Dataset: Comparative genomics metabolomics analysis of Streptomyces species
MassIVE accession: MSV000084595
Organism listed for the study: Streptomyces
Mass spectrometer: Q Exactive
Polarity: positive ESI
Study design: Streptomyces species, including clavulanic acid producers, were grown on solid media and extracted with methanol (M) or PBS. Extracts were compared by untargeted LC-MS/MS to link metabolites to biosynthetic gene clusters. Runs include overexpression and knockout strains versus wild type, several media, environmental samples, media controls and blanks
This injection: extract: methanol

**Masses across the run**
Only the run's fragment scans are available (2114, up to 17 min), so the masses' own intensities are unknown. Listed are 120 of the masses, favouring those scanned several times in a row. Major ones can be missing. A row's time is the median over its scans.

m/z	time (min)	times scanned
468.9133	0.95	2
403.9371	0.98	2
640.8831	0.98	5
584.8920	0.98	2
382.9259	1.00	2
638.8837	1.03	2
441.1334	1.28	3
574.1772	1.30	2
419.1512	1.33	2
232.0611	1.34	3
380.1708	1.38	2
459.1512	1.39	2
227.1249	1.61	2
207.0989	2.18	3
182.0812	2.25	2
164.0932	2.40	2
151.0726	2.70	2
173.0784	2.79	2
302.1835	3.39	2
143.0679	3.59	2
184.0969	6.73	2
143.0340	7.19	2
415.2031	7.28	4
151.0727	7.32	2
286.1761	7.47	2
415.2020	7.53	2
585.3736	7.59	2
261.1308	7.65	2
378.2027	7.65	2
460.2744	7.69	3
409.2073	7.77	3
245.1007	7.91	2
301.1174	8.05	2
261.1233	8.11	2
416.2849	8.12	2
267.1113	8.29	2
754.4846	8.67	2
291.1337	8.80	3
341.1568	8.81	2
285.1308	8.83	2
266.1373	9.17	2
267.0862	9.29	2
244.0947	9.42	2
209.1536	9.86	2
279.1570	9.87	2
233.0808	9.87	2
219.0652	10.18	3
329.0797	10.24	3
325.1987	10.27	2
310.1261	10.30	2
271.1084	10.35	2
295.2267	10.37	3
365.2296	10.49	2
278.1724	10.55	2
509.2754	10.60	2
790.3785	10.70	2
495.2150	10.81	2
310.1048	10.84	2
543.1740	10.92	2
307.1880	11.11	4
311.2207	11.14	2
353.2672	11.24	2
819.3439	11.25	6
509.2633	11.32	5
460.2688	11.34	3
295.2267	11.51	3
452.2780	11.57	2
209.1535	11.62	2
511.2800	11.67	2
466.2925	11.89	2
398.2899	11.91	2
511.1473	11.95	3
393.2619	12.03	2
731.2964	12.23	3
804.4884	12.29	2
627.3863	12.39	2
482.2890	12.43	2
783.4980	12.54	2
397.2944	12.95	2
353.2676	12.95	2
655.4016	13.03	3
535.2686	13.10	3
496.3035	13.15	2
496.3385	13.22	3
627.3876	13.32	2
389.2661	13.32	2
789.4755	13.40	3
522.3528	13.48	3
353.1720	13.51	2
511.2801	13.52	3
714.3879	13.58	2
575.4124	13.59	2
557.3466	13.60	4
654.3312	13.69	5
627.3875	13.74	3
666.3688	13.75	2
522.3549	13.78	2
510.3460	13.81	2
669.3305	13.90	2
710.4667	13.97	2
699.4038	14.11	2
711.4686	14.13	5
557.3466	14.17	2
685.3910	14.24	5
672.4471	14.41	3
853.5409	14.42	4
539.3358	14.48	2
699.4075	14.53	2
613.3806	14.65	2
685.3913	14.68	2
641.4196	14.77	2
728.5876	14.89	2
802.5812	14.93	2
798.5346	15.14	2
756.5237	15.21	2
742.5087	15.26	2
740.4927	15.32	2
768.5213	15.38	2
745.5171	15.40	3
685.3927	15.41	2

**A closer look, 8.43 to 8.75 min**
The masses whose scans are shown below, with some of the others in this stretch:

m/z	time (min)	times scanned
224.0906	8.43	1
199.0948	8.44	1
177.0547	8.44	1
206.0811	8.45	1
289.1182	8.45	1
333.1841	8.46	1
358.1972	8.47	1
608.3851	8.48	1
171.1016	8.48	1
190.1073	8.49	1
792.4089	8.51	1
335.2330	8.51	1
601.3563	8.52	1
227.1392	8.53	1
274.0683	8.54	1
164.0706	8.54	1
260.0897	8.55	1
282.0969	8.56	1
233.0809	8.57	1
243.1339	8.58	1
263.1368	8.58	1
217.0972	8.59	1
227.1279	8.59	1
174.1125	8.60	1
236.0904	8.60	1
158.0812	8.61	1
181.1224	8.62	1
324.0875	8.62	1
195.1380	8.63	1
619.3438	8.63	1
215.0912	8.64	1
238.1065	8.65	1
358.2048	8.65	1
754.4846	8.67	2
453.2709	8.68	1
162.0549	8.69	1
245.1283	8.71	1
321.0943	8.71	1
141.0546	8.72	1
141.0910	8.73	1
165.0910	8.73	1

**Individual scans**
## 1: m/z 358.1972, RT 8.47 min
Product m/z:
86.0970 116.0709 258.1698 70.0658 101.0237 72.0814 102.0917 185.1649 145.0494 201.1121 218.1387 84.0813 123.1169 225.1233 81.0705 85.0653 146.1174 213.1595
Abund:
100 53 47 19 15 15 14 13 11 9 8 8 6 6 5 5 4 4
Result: Ion C16H28N3O6+, likely [M+H]+ of C16H27N3O6; structure open.
Peaks: 70.0658 = C4H8N+; 72.0814 = C4H10N+; 81.0705 = C6H9+; 84.0813 = C5H10N+; 85.0653 = C5H9O+; 86.0970 = C5H12N+; 101.0237 = C4H5O3+; 102.0917 = C5H12NO+; 116.0709 = C5H10NO2+; 123.1169 = C9H15+; 145.0494 = C6H9O4+; 146.1174 = C7H16NO2+; 185.1649 = C10H21N2O+; 201.1121 = C10H17O4+; 218.1387 = C10H20NO4+; 225.1233 = C11H17N2O3+; 258.1698 = C13H24NO4+

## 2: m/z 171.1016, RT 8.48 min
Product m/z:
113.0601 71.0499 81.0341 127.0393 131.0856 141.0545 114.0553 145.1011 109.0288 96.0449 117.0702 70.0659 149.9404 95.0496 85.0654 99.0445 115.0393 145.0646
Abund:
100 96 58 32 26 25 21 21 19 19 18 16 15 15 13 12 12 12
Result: Losses from the precursor: 3 H2O to 117.0702, C4H8 to 115.0393. Small ions: 141.0545 C7H9O3+, 127.0393 C6H7O3+, 115.0393 C5H7O3+, 114.0553 C5H8NO2+, 113.0601 C6H9O2+, 99.0445 C5H7O2+, 96.0449 C5H6NO+, 95.0496 C6H7O+, 85.0654 C5H9O+, 81.0341 C5H5O+, 71.0499 C4H7O+. No formula scored well. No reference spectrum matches.

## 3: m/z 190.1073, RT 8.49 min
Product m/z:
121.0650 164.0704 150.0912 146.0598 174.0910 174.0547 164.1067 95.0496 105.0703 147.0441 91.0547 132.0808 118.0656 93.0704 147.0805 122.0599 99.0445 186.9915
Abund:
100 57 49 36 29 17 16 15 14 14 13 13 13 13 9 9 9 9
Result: Ion formula probably C8H16NO4+. Much of the strong signal is not assigned to this ion.

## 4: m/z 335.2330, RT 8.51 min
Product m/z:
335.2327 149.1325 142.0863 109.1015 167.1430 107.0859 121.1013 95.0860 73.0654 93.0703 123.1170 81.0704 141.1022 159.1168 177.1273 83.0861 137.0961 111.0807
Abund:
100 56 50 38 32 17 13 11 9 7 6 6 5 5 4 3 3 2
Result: Ion C19H31N2O3+, likely [M+H]+ of C19H30N2O3; structure open.
Peaks: 73.0654 = C4H9O+; 81.0704 = C6H9+; 83.0861 = C6H11+; 93.0703 = C7H9+; 95.0860 = C7H11+; 107.0859 = C8H11+; 109.1015 = C8H13+; 121.1013 = C9H13+; 123.1170 = C9H15+; 137.0961 = C9H13O+; 141.1022 = C7H13N2O+; 142.0863 = C7H12NO2+; 149.1325 = C11H17+; 159.1168 = C12H15+; 167.1430 = C11H19O+; 177.1273 = C12H17O+; 335.2327 = precursor

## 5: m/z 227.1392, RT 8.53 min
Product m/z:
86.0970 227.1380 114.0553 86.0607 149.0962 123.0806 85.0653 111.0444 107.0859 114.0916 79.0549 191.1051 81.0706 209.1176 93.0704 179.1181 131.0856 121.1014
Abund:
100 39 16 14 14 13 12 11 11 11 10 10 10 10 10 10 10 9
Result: Ion C11H19N2O3+, likely [M+H]+ of C11H18N2O3; structure open. Likely class: Carboxylic acids and derivatives. A better scan would help confirm this.
Possible structures for C11H18N2O3 [M+H]+ (probability): cyclo(2-Hydroxy-Pro-Leu), CC(C)CC1NC(=O)C2(O)CCCN2C1=O: 7%; CC(C)C(NC(=O)C1CCC=CN1)C(=O)O (in silico): 4%; Staphyloamide A, CCC(C)C1NC(=O)C2(O)CCCN2C1=O: 3%; not listed: 86%
Peaks: 79.0549 = C6H7+; 81.0706 = C6H9+; 85.0653 = C5H9O+; 86.0607 = C4H8NO+; 86.0970 = C5H12N+; 93.0704 = C7H9+; 107.0859 = C8H11+; 111.0444 = C6H7O2+; 114.0553 = C5H8NO2+; 114.0916 = C6H12NO+; 121.1014 = C9H13+; 123.0806 = C8H11O+; 131.0856 = C10H11+; 149.0962 = C10H13O+ (loss of CH6N2O2); 179.1181 = C10H15N2O+ (loss of CH4O2); 227.1380 = precursor

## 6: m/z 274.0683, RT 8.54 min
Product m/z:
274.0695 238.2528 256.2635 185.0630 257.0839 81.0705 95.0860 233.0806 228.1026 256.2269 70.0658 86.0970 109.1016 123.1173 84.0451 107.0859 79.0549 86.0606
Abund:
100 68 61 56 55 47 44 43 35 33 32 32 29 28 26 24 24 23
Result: Small ions: 107.0859 C8H11+, 95.0860 C7H11+, 86.0970 C5H12N+, 86.0606 C4H8NO+, 84.0451 C4H6NO+, 81.0705 C6H9+, 79.0549 C6H7+, 70.0658 C4H8N+. No formula scored well. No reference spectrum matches.

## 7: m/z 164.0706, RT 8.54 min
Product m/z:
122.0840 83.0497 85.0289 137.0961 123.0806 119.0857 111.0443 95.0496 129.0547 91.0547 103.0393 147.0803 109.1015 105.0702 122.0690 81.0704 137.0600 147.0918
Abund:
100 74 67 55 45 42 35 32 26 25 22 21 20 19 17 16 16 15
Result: Ion formula probably C9H10NO2+. A better scan would help confirm this. Much of the strong signal is not assigned to this ion.

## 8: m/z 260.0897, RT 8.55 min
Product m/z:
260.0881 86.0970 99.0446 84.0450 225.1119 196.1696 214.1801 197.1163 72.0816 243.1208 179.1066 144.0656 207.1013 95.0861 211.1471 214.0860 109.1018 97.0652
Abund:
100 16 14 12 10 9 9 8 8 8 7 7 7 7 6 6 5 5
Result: Formula candidates: C7H19NO7P+ 0.52. The first would be C7H18NO7P as [M+H]+. Assuming C7H19NO7P+: assigned ions: 144.0656 C6H10NO3+, 99.0446 C5H7O2+, 97.0652 C6H9O+, 95.0861 C7H11+, 86.0970 C5H12N+, 84.0450 C4H6NO+, 72.0816 C4H10N+. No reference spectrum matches.

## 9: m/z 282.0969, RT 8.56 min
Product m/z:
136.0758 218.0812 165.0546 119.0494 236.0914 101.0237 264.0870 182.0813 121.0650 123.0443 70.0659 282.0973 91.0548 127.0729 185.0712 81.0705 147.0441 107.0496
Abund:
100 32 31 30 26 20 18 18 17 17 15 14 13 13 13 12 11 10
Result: Likely O=C(O)CCC(=O)NC(Cc1ccc(O)cc1)C(=O)O (C13H15NO6, [M+H]+). Likely class: Carboxylic acids and derivatives.
Possible structures for C13H15NO6 [M+H]+ (probability): O=C(O)CCC(=O)NC(Cc1ccc(O)cc1)C(=O)O: 71%; not listed: 29%
Peaks: 70.0659 = C4H8N+; 81.0705 = C6H9+; 91.0548 = C7H7+ benzyl/tropylium; 101.0237 = C4H5O3+ (*C(=O)CCC(=O)O); 107.0496 = C7H7O+ hydroxybenzyl; 119.0494 = C8H7O+; 121.0650 = C8H9O+; 123.0443 = C7H7O2+; 136.0758 = C8H10NO+ tyrosine immonium; 147.0441 = C9H7O2+; 165.0546 = C9H9O3+ (*C(Cc1ccc(O)cc1)C(=O)O); 182.0813 = C9H12NO3+ (*NC(Cc1ccc(O)cc1)C(=O)O); 218.0812 = C12H12NO3+ (loss of CH2O2 + H2O); 236.0914 = C12H14NO4+ (loss of CH2O2); 264.0870 = C13H14NO5+ (loss of H2O); 282.0973 = precursor

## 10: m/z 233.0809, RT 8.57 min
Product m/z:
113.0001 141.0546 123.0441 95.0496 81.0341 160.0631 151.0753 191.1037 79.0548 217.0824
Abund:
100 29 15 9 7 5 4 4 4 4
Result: Ion formula probably C13H13O4+. A better scan would help confirm this. Much of the strong signal is not assigned to this ion.

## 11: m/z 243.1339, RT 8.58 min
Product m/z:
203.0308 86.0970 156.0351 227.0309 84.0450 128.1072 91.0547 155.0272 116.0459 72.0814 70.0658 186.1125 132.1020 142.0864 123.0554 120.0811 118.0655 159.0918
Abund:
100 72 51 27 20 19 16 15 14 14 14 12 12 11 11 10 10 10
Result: Ion formula C11H19N2O4+; adduct and structure open. A better scan would help confirm this.
Peaks: 70.0658 = C4H8N+; 72.0814 = C4H10N+; 84.0450 = C4H6NO+; 86.0970 = C5H12N+; 91.0547 = C7H7+; 118.0655 = C8H8N+; 120.0811 = C8H10N+; 123.0554 = C6H7N2O+; 128.1072 = C7H14NO+; 132.1020 = C6H14NO2+; 142.0864 = C7H12NO2+; 159.0918 = C10H11N2+; 186.1125 = C9H16NO3+ (loss of C2H3NO)

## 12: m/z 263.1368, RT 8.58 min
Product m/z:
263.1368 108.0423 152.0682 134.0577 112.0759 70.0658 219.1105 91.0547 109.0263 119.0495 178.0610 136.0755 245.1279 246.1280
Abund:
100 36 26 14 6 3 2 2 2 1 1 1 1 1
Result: Ion formula probably C12H20N2NaO3+.
Possible structures for C12H20N2O3 [M+Na]+ (probability): 1-[1-[1-(2-oxopyrrolidin-1-yl)ethoxy]ethyl]pyrrolidin-2-one, CC(OC(C)N1CCCC1=O)N1CCCC1=O: 28%; C=C(C)C(=O)NC(C)OC(C)NC(=O)C(=C)C: 7%; not listed: 65%
Peaks: 70.0658 = C4H8N+; 91.0547 = C7H7+; 108.0423 = C4H7NNaO+; 109.0263 = C4H6NaO2+; 112.0759 = C6H10NO+; 134.0577 = C6H9NNaO+; 152.0682 = C6H11NNaO2+; 219.1105 = C10H16N2NaO2+ (loss of C2H4O); 263.1368 = precursor

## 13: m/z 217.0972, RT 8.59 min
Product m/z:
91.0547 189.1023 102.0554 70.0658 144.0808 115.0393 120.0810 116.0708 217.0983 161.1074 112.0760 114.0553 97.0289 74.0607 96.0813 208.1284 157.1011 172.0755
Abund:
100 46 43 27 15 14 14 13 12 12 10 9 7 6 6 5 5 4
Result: Tentatively Cyclo-(dehydroAla-Phe), C=C1NC(=O)C(Cc2ccccc2)NC1=O (C12H12N2O2, [M+H]+).
Possible structures for C12H12N2O2 [M+H]+ (probability): Cyclo-(dehydroAla-Phe), C=C1NC(=O)C(Cc2ccccc2)NC1=O: 57%; not listed: 43%
Peaks: 70.0658 = C4H8N+; 74.0607 = C3H8NO+; 91.0547 = C7H7+; 96.0813 = C6H10N+; 97.0289 = C5H5O2+; 102.0554 = C4H8NO2+; 112.0760 = C6H10NO+; 114.0553 = C5H8NO2+; 120.0810 = C8H10N+ (loss of C4H3NO2); 144.0808 = C10H10N+ (loss of C2H3NO2); 161.1074 = C10H13N2+ (loss of C2O2); 172.0755 = C11H10NO+ (loss of CH3NO); 189.1023 = C11H13N2O+ (loss of CO); 217.0983 = precursor

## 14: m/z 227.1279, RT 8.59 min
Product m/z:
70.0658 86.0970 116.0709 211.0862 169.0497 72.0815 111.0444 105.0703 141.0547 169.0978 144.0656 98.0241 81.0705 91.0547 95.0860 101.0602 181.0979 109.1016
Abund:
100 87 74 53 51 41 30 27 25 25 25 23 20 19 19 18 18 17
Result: Losses from the precursor: C5H8O4 to 95.0860, C6H10O4 to 81.0705. Small ions: 169.0978 C8H13N2O2+, 141.0547 C7H9O3+, 111.0444 C6H7O2+, 109.1016 C8H13+, 105.0703 C8H9+, 101.0602 C5H9O2+, 95.0860 C7H11+, 91.0547 C7H7+, 86.0970 C5H12N+, 81.0705 C6H9+, 72.0815 C4H10N+, 70.0658 C4H8N+. No formula scored well. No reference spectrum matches.

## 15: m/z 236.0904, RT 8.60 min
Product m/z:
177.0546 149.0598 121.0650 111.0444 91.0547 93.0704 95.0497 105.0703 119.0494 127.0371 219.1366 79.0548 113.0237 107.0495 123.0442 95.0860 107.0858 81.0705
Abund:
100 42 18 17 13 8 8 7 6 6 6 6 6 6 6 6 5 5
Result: Ion formula probably C10H15NNaO4+. This ion alone may not settle the call.
Peaks: 79.0548 = C6H7+; 81.0705 = C6H9+; 91.0547 = C7H7+; 93.0704 = C7H9+; 95.0497 = C6H7O+; 95.0860 = C7H11+; 105.0703 = C8H9+; 107.0495 = C7H7O+; 107.0858 = C8H11+; 111.0444 = C6H7O2+; 113.0237 = C5H5O3+; 119.0494 = C8H7O+; 121.0650 = C8H9O+; 123.0442 = C7H7O2+; 127.0371 = C4H8NaO3+; 149.0598 = C9H9O2+; 177.0546 = C10H9O3+

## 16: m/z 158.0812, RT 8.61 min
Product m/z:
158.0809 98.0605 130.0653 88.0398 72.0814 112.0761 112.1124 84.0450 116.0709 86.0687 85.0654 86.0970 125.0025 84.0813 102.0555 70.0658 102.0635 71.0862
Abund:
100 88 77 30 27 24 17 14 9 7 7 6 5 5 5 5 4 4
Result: Ion formula C7H12NO3+; adduct and structure open.
Peaks: 70.0658 = C4H8N+ (loss of C3H4O3); 71.0862 = C5H11+ (loss of C2HNO3); 72.0814 = C4H10N+ (loss of C3H2O3); 84.0450 = C4H6NO+ (loss of C3H6O2); 84.0813 = C5H10N+ (loss of C2H2O3); 85.0654 = C5H9O+ (loss of C2H3NO2); 86.0970 = C5H12N+ (loss of C2O3); 88.0398 = C3H6NO2+ (loss of C4H6O); 98.0605 = C5H8NO+ (loss of C2H4O2); 102.0555 = C4H8NO2+ (loss of C3H4O); 112.0761 = C6H10NO+ (loss of CH2O2); 116.0709 = C5H10NO2+ (loss of C2H2O); 158.0809 = precursor

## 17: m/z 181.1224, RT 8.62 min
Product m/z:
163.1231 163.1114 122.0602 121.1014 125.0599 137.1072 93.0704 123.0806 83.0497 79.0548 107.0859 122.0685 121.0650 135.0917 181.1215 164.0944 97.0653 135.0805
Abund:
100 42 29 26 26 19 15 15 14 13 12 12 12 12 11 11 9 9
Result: Ion C11H17O2+, likely [M+H]+ of C11H16O2; structure open.

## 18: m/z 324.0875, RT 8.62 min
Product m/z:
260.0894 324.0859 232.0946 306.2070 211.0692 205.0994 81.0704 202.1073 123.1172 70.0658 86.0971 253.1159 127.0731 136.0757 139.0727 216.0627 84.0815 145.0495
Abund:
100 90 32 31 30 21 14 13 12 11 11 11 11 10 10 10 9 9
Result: Small ions: 136.0757 C8H10NO+, 123.1172 C9H15+, 86.0971 C5H12N+, 84.0815 C5H10N+, 81.0704 C6H9+, 70.0658 C4H8N+. No formula scored well. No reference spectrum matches.

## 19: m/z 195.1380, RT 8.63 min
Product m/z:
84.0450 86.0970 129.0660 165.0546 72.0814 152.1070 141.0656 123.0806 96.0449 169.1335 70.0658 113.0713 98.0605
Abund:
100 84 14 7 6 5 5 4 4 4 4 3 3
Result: Small ions: 152.1070 C9H14NO+, 86.0970 C5H12N+, 72.0814 C4H10N+. No formula scored well. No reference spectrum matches.

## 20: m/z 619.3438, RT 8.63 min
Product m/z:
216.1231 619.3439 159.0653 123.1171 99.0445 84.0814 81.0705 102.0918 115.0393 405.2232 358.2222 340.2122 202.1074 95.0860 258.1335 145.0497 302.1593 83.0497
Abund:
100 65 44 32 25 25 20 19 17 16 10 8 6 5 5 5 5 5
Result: Small ions: 123.1171 C9H15+, 115.0393 C5H7O3+, 102.0918 C5H12NO+, 99.0445 C5H7O2+, 95.0860 C7H11+, 84.0814 C5H10N+, 81.0705 C6H9+. Formula candidates: C29H51N2O12+ 0.35. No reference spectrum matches.

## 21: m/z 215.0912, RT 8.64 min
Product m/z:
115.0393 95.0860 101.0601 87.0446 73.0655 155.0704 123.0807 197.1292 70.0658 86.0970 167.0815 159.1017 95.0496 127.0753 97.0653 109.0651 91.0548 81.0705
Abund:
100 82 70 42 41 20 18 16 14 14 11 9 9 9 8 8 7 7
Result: Losses from the precursor: C2H4O2 to 155.0704. Small ions: 167.0815 C8H11N2O2+, 159.1017 C8H15O3+, 155.0704 C8H11O3+, 127.0753 C7H11O2+, 123.0807 C8H11O+, 115.0393 C5H7O3+, 109.0651 C7H9O+, 101.0601 C5H9O2+, 97.0653 C6H9O+, 95.0860 C7H11+, 95.0496 C6H7O+, 91.0548 C7H7+, 87.0446 C4H7O2+, 81.0705 C6H9+, 73.0655 C4H9O+, 70.0658 C4H8N+. No formula scored well. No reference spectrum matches.

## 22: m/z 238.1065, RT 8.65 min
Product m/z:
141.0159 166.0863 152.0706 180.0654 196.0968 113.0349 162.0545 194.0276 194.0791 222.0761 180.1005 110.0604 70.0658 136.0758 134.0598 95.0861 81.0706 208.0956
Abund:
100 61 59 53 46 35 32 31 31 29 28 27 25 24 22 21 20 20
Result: Ion formula probably C12H16NO4+. A better scan would help confirm this.
Peaks: 70.0658 = C4H8N+; 81.0706 = C6H9+; 95.0861 = C7H11+; 110.0604 = C6H8NO+; 134.0598 = C8H8NO+; 136.0758 = C8H10NO+; 152.0706 = C8H10NO2+ (loss of C4H6O2); 162.0545 = C9H8NO2+ (loss of C3H8O2); 166.0863 = C9H12NO2+ (loss of C3H4O2); 180.0654 = C9H10NO3+ (loss of C3H6O); 196.0968 = C10H14NO3+ (loss of C2H2O); 222.0761 = C11H12NO4+ (loss of CH4)

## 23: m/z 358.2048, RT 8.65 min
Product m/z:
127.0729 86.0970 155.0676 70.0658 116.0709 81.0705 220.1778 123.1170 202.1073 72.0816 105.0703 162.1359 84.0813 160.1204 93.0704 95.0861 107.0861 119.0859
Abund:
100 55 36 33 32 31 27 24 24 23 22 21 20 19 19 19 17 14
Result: Small ions: 123.1170 C9H15+, 119.0859 C9H11+, 116.0709 C5H10NO2+, 107.0861 C8H11+, 105.0703 C8H9+, 95.0861 C7H11+, 93.0704 C7H9+, 86.0970 C5H12N+, 84.0813 C5H10N+, 81.0705 C6H9+, 70.0658 C4H8N+. No formula scored well. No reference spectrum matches.

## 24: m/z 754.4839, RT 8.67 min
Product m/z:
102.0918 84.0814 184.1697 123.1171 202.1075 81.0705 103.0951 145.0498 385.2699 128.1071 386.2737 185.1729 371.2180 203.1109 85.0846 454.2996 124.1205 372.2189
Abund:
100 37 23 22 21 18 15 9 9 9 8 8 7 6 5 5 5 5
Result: Small ions: 145.0498 C6H9O4+, 128.1071 C7H14NO+, 123.1171 C9H15+, 102.0918 C5H12NO+, 84.0814 C5H10N+, 81.0705 C6H9+. Formula candidates: C39H68N3O11+ 0.17. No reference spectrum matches.

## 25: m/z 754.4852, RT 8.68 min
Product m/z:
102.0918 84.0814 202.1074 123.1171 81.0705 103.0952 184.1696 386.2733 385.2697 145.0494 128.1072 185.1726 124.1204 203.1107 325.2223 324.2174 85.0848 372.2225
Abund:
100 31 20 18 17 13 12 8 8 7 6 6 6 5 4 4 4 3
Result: Small ions: 128.1072 C7H14NO+, 123.1171 C9H15+, 102.0918 C5H12NO+, 84.0814 C5H10N+, 81.0705 C6H9+. Formula candidates: C39H68N3O11+ 0.23. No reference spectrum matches.

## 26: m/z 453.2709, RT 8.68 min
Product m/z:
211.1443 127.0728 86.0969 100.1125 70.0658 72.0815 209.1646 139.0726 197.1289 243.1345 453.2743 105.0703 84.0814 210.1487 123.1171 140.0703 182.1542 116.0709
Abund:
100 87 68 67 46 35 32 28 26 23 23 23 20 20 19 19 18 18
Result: Ion C22H37N4O6+, likely [M+H]+ of C22H36N4O6; structure open. A better scan would help confirm this.
Peaks: 70.0658 = C4H8N+; 72.0815 = C4H10N+; 84.0814 = C5H10N+; 86.0969 = C5H12N+; 100.1125 = C6H14N+; 105.0703 = C8H9+; 116.0709 = C5H10NO2+; 123.1171 = C9H15+; 139.0726 = C3H11N2O4+; 140.0703 = C7H10NO2+; 182.1542 = C11H20NO+; 197.1289 = C10H17N2O2+; 209.1646 = C12H21N2O+; 210.1487 = C12H20NO2+; 211.1443 = C11H19N2O2+; 243.1345 = C11H19N2O4+; 453.2743 = precursor

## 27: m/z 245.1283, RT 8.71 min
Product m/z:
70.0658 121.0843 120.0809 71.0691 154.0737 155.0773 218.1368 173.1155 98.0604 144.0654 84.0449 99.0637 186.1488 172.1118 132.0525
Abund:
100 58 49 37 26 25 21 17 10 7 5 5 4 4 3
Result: [M+H]+ of C14H16N2O2; probably cyclo(L-Phe-D-Pro), O=C1NC(Cc2ccccc2)C(=O)N2CCCC12 or a near isomer. Likely class: Carboxylic acids and derivatives.
Peaks: 70.0658 = C4H8N+; 84.0449 = C4H6NO+; 98.0604 = C5H8NO+; 120.0809 = C8H10N+; 154.0737 = C7H10N2O2+•

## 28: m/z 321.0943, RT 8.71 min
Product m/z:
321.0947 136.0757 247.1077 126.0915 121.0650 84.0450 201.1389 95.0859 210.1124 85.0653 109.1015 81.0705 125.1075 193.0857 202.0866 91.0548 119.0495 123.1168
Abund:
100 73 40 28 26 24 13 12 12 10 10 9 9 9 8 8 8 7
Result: Small ions: 136.0757 C8H10NO+, 126.0915 C7H12NO+, 125.1075 C7H13N2+, 123.1168 C9H15+, 121.0650 C8H9O+, 109.1015 C8H13+, 95.0859 C7H11+, 91.0548 C7H7+, 85.0653 C5H9O+, 84.0450 C4H6NO+, 81.0705 C6H9+. Formula candidates: C12H13N6O5+ 0.43. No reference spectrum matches.

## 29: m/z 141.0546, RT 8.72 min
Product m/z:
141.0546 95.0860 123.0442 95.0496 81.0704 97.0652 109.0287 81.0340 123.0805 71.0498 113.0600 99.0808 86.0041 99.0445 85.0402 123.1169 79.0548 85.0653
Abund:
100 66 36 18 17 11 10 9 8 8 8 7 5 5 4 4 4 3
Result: Ion C7H9O3+, likely [M+H]+ of C7H8O3; structure open.
Peaks: 71.0498 = C4H7O+ (loss of C3H2O2); 79.0548 = C6H7+ (loss of CH2O3); 81.0340 = C5H5O+ (loss of C2H4O2); 85.0653 = C5H9O+ (loss of C2O2); 95.0496 = C6H7O+ (loss of CH2O2); 97.0652 = C6H9O+ (loss of CO2); 99.0445 = C5H7O2+ (loss of C2H2O); 109.0287 = C6H5O2+ (loss of CH4O); 113.0600 = C6H9O2+ (loss of CO); 123.0442 = C7H7O2+ (loss of H2O); 141.0546 = precursor

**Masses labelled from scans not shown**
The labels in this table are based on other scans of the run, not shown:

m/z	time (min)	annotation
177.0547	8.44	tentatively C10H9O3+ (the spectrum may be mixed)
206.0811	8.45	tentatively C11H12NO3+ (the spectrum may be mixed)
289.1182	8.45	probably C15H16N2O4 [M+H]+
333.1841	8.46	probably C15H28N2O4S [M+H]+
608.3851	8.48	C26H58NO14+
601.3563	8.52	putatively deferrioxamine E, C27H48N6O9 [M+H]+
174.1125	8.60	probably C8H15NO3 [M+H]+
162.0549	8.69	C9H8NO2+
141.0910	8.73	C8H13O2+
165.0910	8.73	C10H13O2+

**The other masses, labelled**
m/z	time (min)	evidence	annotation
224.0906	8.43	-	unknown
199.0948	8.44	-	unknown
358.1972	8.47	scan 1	probably C16H27N3O6 [M+H]+
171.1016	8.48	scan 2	unknown
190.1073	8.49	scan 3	tentatively C8H16NO4+ (the spectrum may be mixed)
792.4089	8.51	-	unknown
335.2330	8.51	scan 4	probably C19H30N2O3 [M+H]+
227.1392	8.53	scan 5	probably C11H18N2O3 [M+H]+
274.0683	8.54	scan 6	unknown
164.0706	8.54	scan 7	tentatively C9H10NO2+ (the spectrum may be mixed)
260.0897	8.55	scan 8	unknown
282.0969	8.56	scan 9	likely O=C(O)CCC(=O)NC(Cc1ccc(O)cc1)C(=O)O, C13H15NO6 [M+H]+
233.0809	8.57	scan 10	tentatively C13H13O4+ (the spectrum may be mixed)
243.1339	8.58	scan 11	probably C11H19N2O4+
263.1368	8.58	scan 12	tentatively C12H20N2NaO3+
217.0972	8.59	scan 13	tentatively Cyclo-(dehydroAla-Phe), C12H12N2O2 [M+H]+
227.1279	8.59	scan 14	unknown
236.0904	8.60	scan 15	tentatively C10H15NNaO4+
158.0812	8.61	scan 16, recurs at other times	C7H12NO3+ (perhaps background, or a peak's tail)
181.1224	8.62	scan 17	probably C11H16O2 [M+H]+
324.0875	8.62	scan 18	unknown
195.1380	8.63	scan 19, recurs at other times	unknown (perhaps background, or a peak's tail)
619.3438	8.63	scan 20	unknown
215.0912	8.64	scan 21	unknown
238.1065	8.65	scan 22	tentatively C12H16NO4+
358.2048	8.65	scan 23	unknown
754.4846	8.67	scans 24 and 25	unknown
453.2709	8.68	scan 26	probably C22H36N4O6 [M+H]+
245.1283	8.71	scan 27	likely cyclo(L-Phe-D-Pro) or an isomer, C14H16N2O2 [M+H]+
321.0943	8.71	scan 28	unknown
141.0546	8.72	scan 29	probably C7H8O3 [M+H]+